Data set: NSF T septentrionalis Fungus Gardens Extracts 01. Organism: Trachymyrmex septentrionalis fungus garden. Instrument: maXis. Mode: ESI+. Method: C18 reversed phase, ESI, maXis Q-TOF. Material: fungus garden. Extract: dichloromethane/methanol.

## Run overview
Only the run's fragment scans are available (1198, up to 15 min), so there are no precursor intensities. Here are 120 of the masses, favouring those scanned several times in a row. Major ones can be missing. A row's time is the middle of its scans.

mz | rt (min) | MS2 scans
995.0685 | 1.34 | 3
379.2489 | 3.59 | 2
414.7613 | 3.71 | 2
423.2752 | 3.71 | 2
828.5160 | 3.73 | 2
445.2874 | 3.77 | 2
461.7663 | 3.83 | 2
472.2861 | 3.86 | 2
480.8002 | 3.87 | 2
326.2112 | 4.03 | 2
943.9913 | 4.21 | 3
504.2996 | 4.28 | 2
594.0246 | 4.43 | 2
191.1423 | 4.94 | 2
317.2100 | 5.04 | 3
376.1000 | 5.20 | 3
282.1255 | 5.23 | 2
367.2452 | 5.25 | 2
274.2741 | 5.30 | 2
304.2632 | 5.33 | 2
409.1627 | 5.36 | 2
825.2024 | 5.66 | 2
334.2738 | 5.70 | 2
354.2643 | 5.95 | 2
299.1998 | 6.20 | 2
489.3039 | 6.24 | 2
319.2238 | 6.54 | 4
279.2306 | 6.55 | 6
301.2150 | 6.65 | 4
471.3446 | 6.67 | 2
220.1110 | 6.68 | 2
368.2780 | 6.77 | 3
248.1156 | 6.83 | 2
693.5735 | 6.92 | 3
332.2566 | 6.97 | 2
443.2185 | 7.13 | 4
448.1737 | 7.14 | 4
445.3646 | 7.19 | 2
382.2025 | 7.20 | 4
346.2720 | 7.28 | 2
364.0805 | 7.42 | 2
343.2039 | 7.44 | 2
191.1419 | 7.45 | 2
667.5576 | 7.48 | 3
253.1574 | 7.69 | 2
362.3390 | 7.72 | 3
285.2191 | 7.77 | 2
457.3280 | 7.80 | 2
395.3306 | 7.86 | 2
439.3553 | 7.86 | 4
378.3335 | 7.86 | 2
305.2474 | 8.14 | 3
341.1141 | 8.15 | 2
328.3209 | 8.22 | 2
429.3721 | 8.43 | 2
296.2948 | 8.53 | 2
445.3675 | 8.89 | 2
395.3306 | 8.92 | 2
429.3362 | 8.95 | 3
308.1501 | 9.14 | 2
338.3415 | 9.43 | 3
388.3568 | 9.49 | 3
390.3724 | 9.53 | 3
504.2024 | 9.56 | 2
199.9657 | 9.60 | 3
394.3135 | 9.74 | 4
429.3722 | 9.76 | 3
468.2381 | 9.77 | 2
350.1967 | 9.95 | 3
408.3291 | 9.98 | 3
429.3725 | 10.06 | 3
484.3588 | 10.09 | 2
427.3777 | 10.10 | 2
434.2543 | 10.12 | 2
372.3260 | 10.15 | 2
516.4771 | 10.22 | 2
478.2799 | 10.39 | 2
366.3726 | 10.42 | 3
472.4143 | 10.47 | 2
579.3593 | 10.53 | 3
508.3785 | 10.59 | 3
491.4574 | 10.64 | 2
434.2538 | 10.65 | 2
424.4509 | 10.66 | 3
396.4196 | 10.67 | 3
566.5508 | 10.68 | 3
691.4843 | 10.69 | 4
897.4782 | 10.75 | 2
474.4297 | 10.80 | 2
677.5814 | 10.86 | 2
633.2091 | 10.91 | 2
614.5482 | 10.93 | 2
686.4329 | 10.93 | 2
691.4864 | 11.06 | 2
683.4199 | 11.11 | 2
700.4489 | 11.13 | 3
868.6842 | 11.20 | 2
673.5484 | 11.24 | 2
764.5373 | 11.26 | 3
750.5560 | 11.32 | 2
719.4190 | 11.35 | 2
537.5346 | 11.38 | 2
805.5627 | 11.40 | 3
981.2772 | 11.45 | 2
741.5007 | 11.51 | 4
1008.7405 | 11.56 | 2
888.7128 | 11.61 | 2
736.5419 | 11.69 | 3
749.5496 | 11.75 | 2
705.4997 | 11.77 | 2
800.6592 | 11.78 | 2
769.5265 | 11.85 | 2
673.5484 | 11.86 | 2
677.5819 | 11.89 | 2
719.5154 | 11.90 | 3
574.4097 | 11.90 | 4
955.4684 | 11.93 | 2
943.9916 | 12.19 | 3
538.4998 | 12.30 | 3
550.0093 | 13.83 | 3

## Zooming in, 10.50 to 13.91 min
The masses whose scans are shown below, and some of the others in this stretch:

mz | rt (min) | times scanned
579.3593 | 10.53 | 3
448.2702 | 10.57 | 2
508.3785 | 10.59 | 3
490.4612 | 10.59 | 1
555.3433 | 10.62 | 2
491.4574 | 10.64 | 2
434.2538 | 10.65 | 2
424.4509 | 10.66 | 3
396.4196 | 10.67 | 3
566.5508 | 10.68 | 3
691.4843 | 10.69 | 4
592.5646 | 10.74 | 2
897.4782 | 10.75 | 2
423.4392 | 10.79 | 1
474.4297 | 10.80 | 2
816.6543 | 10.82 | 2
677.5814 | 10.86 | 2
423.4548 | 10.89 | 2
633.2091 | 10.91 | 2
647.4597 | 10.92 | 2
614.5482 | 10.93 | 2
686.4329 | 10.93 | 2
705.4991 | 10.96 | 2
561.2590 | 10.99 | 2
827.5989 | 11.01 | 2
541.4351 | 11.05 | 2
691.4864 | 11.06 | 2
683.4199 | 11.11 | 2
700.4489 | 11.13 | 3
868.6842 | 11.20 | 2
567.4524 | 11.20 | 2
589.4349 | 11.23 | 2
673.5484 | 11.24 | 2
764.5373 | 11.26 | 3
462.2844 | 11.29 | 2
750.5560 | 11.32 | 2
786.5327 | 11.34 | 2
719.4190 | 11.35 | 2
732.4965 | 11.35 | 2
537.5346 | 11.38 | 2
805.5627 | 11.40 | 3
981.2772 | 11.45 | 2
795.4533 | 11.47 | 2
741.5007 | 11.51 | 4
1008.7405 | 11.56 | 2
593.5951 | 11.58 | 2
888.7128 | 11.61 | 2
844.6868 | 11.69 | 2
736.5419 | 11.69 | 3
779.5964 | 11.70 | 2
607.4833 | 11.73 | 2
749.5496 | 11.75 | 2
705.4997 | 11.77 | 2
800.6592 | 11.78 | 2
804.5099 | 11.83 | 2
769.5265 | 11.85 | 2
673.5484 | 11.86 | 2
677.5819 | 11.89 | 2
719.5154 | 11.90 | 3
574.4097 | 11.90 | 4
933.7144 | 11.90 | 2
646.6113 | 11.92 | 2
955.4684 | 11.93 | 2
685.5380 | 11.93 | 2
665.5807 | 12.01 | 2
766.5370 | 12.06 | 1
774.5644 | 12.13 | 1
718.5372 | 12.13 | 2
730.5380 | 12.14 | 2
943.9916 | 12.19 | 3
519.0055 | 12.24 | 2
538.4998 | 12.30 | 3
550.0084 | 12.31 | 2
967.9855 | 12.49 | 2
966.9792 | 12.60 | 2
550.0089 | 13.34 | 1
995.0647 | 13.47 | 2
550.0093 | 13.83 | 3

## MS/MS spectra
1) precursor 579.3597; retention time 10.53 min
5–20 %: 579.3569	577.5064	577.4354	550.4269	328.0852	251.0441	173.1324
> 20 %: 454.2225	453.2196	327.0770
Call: Tentative composition C36H52O4P+. Likely class: Organic phosphoric acids and derivatives.
Peak formulas, by exact mass: 579.3569 = precursor; 453.2196 = C27H34O4P+; 328.0852 = C18H17O4P+•; 327.0770 = C18H16O4P+; 173.1324 = C13H17+
Ranked candidates for C36H51O4P [M+H]+: bis(2-nonylphenyl) phenyl phosphate, CCCCCCCCCc1ccccc1OP(=O)(Oc1ccccc1)Oc1ccccc1CCCCCCCCC (18%); bis(4-nonylphenyl) phenyl phosphate, CCCCCCCCCc1ccc(OP(=O)(Oc2ccccc2)Oc2ccc(CCCCCCCCC)cc2)cc1 (14%); not listed (68%)

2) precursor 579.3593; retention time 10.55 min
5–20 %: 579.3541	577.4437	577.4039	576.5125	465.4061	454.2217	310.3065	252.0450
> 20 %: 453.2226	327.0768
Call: Tentative composition C36H52O4P+.

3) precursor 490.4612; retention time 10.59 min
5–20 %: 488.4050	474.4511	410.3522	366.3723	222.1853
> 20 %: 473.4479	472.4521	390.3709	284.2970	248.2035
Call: Tentative composition C32H60NO2+.
Peak formulas, by exact mass: 472.4521 = C32H58NO+ (H2O lost); 390.3709 = C26H48NO+; 366.3723 = C24H48NO+; 222.1853 = C14H24NO+

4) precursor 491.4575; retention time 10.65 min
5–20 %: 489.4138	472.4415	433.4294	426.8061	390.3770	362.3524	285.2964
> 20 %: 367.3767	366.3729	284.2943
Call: Tentative composition C31H59N2O2+.
Peak formulas, by exact mass: 366.3729 = C24H48NO+; 284.2943 = C18H38NO+
Ranked candidates for C31H58N2O2 [M+H]+: N-cyclohexyl-N-(cyclohexylcarbamoyl)octadecanamide, CCCCCCCCCCCCCCCCCC(=O)N(C(=O)NC1CCCCC1)C1CCCCC1 (20%); not listed (80%)

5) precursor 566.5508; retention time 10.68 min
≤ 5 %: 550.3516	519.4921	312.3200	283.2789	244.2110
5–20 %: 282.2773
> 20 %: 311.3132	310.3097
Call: A weak lead: Cer 36:1;O2, C36H71NO3, [M+H]+. A better scan would help confirm this.
Peak formulas, by exact mass: 310.3097 = C20H40NO+

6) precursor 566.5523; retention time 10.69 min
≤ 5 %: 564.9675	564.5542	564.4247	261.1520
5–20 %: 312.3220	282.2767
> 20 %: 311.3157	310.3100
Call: A weak lead: Cer 36:1;O2, C36H71NO3, [M+H]+. A better scan would help confirm this.
Peak formulas, by exact mass: 310.3100 = C20H40NO+

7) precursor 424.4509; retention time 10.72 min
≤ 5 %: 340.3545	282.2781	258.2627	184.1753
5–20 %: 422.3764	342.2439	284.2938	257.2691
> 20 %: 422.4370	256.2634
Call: Tentatively N-dodecylhexadecanamide, CCCCCCCCCCCCCCCC(=O)NCCCCCCCCCCCC or a related isomer (C28H57NO, [M+H]+). A better scan would help confirm this.
Peak formulas, by exact mass: 284.2938 = C18H38NO+; 256.2634 = C16H34NO+

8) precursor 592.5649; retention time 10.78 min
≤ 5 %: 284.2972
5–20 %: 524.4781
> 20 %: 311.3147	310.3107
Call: Likely the lipid Cer 38:2;O2 (C38H73NO3, [M+H]+).
Peak formulas, by exact mass: 310.3107 = C20H40NO+

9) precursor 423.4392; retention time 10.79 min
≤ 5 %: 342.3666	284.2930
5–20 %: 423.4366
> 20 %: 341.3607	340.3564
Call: Tentative composition C28H56NO+. The selected precursor is its M+1 isotope peak.

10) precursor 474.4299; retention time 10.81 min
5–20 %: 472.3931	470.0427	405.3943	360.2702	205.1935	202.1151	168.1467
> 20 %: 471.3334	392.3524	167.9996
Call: Tentative composition C31H56NO2+. Some main peaks are unassigned, so the spectrum may be mixed.

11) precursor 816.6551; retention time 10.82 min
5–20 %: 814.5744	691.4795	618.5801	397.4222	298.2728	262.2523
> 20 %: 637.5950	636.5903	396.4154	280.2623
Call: C46H90NO10+; most likely C46H89NO10 as [M+H]+. No structure assigned.
Peak formulas, by exact mass: 636.5903 = C40H78NO4+; 618.5801 = C40H76NO3+; 298.2728 = C18H36NO2+; 280.2623 = C18H34NO+; 262.2523 = C18H32N+

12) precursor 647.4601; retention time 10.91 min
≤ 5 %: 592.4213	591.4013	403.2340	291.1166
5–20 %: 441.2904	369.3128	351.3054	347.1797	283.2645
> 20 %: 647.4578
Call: Tentative composition C42H64O3P+.

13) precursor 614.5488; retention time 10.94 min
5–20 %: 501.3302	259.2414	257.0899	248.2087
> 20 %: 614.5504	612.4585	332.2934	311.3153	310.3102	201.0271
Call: Tentative composition C38H73NNaO3+. This ion alone may not settle the call.
Peak formulas, by exact mass: 614.5504 = precursor; 310.3102 = C20H40NO+; 259.2414 = C19H31+

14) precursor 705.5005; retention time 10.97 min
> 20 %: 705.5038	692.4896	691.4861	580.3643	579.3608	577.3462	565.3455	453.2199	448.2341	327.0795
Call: Tentative composition C45H70O4P+. A better scan would help confirm this.
Peak formulas, by exact mass: 705.5038 = precursor; 691.4861 = C44H68O4P+ (CH2 lost); 580.3643 = C36H53O4P+•; 579.3608 = C36H52O4P+; 577.3462 = C36H50O4P+; 565.3455 = C35H50O4P+; 453.2199 = C27H34O4P+
Ranked candidates for C45H69O4P [M+H]+: tris(2-nonylphenyl) phosphate, CCCCCCCCCc1ccccc1OP(=O)(Oc1ccccc1CCCCCCCCC)Oc1ccccc1CCCCCCCCC (15%); tris(4-nonylphenyl) phosphate, CCCCCCCCCc1ccc(OP(=O)(Oc2ccc(CCCCCCCCC)cc2)Oc2ccc(CCCCCCCCC)cc2)cc1 (4%); not listed (81%)

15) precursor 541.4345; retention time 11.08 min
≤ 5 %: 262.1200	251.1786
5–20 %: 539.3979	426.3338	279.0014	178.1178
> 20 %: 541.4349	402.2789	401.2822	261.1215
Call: Tentative composition C30H63NaO4P+. A better scan would help confirm this.

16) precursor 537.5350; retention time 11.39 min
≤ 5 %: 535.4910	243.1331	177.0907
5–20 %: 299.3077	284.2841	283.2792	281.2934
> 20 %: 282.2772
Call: Ion formula C34H69N2O2+; adduct and structure open. A better scan would help confirm this.

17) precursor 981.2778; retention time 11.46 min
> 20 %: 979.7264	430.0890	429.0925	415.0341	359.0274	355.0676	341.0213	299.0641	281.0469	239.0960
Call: Likely siloxane background ion. A better scan would help confirm this.

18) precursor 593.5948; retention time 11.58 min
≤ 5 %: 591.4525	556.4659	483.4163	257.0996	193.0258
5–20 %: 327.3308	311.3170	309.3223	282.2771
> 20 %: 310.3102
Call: C38H77N2O2+; most likely C38H76N2O2 as [M+H]+. No structure assigned. A better scan would help confirm this.
Peak formulas, by exact mass: 310.3102 = C20H40NO+
Ranked candidates for C38H76N2O2 [M+H]+: CCCCCCCCCCCCCCCCCC(=O)NCCNC(=O)CCCCCCCCCCCCCCCCC (35%); CC(C)CCCCCCCCCCCCCCC(=O)NCCNC(=O)CCCCCCCCCCCCCCC(C)C (4%); not listed (61%)

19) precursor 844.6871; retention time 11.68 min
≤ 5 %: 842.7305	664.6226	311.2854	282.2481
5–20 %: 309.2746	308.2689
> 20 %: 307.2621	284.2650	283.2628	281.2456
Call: Tentative composition C48H94NO10+. A better scan would help confirm this.
Peak formulas, by exact mass: 664.6226 = C42H82NO4+; 307.2621 = C20H35O2+; 283.2628 = C18H35O2+

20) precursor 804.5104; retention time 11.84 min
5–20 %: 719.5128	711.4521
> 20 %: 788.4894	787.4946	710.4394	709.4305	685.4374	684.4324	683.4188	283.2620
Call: Tentative composition C41H74NO14+. This ion alone may not settle the call.
Peak formulas, by exact mass: 788.4894 = C41H72O14+•; 711.4521 = C35H67O14+ (C6H7N lost); 684.4324 = C36H62NO11+; 683.4188 = C33H63O14+; 283.2620 = C18H35O2+

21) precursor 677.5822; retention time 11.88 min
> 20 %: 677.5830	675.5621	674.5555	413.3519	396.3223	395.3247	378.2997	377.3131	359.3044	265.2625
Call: Ion formula C41H77N2O5+; adduct and structure open. A better scan would help confirm this.

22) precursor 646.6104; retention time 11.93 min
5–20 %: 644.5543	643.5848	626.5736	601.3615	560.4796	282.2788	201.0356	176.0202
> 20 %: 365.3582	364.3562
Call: Tentative composition C42H80NO3+. A better scan would help confirm this.
Peak formulas, by exact mass: 364.3562 = C24H46NO+; 282.2788 = C18H36NO+

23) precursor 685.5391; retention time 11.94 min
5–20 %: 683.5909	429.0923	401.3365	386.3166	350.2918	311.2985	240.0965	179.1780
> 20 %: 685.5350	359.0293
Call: Tentative composition C41H74NaO6+. This ion alone may not settle the call.

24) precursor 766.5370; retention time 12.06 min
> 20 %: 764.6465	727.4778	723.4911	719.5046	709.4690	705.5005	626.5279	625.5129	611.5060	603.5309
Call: Tentative composition C43H77NO8P+.

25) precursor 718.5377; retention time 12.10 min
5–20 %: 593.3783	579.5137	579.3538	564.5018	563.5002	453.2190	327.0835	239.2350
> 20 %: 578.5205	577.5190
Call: Fragments are those of a phosphatidylethanolamine. Mass fits PE 34:1, C39H76NO8P, as [M+H]+.
Peak formulas, by exact mass: 577.5190 = C37H69O4+; 563.5002 = C36H67O4+

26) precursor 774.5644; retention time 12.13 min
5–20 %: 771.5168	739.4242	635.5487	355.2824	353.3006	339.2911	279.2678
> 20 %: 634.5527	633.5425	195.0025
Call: Ion formula C42H81NO9P+; adduct and structure open. Likely class: Glycerophospholipids.
Peak formulas, by exact mass: 634.5527 = C36H77NO5P+; 633.5425 = C40H73O5+; 355.2824 = C21H39O4+; 279.2678 = C19H35O+

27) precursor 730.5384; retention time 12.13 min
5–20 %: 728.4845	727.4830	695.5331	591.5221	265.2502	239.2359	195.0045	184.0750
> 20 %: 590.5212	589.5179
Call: Ion formula C40H77NO8P+; adduct and structure open.
Peak formulas, by exact mass: 589.5179 = C38H69O4+; 239.2359 = C16H31O+; 195.0045 = C5H8O6P+; 184.0750 = C12H10NO+

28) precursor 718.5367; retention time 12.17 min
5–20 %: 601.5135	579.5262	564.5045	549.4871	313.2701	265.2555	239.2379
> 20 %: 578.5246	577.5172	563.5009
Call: phosphatidylethanolamine; PE 34:1; C39H76NO8P; [M+H]+. Sum composition; the individual chains are not resolved.
Peak formulas, by exact mass: 578.5246 = C33H73NO4P+; 577.5172 = C37H69O4+; 563.5009 = C36H67O4+; 549.4871 = C35H65O4+; 239.2379 = C16H31O+

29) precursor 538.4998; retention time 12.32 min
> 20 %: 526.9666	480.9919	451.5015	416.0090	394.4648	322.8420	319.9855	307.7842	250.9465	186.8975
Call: Likely inorganic or metal-containing ion.

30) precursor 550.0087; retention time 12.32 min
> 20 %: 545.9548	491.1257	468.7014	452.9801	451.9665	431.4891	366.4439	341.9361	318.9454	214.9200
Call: Likely inorganic or metal-containing ion.

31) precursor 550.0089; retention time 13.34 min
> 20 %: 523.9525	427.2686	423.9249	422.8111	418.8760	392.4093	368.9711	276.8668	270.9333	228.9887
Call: Likely inorganic or metal-containing ion.

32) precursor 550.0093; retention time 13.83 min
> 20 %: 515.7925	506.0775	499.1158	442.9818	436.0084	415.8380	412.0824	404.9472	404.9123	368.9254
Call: Likely inorganic or metal-containing ion.

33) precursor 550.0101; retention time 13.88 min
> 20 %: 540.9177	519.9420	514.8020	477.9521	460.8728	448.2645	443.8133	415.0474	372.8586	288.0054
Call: Likely inorganic or metal-containing ion.

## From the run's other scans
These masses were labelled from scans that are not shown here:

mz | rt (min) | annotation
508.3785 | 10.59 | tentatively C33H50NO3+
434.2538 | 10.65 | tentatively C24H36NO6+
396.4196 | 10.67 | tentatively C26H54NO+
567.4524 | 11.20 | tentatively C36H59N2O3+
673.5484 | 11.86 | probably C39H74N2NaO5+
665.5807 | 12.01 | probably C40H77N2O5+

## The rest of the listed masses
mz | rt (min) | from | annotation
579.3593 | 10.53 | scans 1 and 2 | tentatively C36H52O4P+
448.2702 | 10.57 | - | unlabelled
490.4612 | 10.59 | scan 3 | tentatively C32H60NO2+
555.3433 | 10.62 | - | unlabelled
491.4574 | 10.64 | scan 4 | tentatively C31H59N2O2+
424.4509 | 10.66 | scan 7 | tentatively N-dodecylhexadecanamide or an isomer, C28H57NO [M+H]+, usually a lab contaminant
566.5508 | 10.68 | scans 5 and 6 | tentatively Cer 36:1;O2, C36H71NO3 [M+H]+
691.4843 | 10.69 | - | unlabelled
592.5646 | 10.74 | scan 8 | likely Cer 38:2;O2, C38H73NO3 [M+H]+
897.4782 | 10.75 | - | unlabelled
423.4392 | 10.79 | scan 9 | perhaps an isotope peak of C28H56NO+
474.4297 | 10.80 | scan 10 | tentatively C31H56NO2+ (the spectrum may be mixed)
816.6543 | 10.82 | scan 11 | probably C46H89NO10 [M+H]+
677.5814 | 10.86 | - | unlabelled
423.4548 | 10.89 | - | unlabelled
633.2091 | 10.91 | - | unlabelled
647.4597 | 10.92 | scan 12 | tentatively C42H64O3P+
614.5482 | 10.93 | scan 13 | tentatively C38H73NNaO3+
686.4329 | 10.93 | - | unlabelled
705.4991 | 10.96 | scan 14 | tentatively C45H70O4P+
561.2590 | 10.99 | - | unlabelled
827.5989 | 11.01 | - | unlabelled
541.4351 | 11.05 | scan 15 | tentatively C30H63NaO4P+
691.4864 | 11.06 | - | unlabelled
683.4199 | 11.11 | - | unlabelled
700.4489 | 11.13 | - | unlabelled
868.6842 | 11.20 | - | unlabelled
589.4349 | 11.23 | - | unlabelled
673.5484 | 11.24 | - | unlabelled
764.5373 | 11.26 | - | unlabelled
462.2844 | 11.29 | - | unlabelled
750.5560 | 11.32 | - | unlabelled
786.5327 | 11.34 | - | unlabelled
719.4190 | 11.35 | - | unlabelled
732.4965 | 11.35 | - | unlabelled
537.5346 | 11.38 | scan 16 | probably C34H69N2O2+
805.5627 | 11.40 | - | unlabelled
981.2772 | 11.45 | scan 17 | probably a siloxane background ion
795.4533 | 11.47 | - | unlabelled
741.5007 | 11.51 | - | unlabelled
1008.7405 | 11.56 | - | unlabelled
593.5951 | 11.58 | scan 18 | probably C38H76N2O2 [M+H]+
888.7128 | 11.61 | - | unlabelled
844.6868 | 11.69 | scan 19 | tentatively C48H94NO10+
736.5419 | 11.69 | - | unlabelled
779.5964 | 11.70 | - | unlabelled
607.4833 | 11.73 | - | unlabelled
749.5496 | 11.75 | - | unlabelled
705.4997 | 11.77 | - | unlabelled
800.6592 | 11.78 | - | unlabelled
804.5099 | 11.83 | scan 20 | tentatively C41H74NO14+
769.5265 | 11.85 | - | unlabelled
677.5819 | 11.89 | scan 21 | probably C41H77N2O5+
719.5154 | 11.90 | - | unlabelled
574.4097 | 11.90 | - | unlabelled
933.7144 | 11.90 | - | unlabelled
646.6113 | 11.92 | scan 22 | tentatively C42H80NO3+
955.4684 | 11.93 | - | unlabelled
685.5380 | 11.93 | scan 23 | tentatively C41H74NaO6+
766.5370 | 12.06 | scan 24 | tentatively C43H77NO8P+
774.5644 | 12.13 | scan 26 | C42H81NO9P+
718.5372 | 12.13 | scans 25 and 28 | PE 34:1, C39H76NO8P [M+H]+
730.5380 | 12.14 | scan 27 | C40H77NO8P+
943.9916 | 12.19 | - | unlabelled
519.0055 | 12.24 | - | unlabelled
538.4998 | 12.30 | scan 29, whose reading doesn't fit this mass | unlabelled
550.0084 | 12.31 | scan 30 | probably an inorganic or metal-containing ion
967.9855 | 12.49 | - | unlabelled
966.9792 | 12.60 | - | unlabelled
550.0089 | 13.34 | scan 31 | probably an inorganic or metal-containing ion
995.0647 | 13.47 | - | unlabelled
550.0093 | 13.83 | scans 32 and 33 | probably an inorganic or metal-containing ion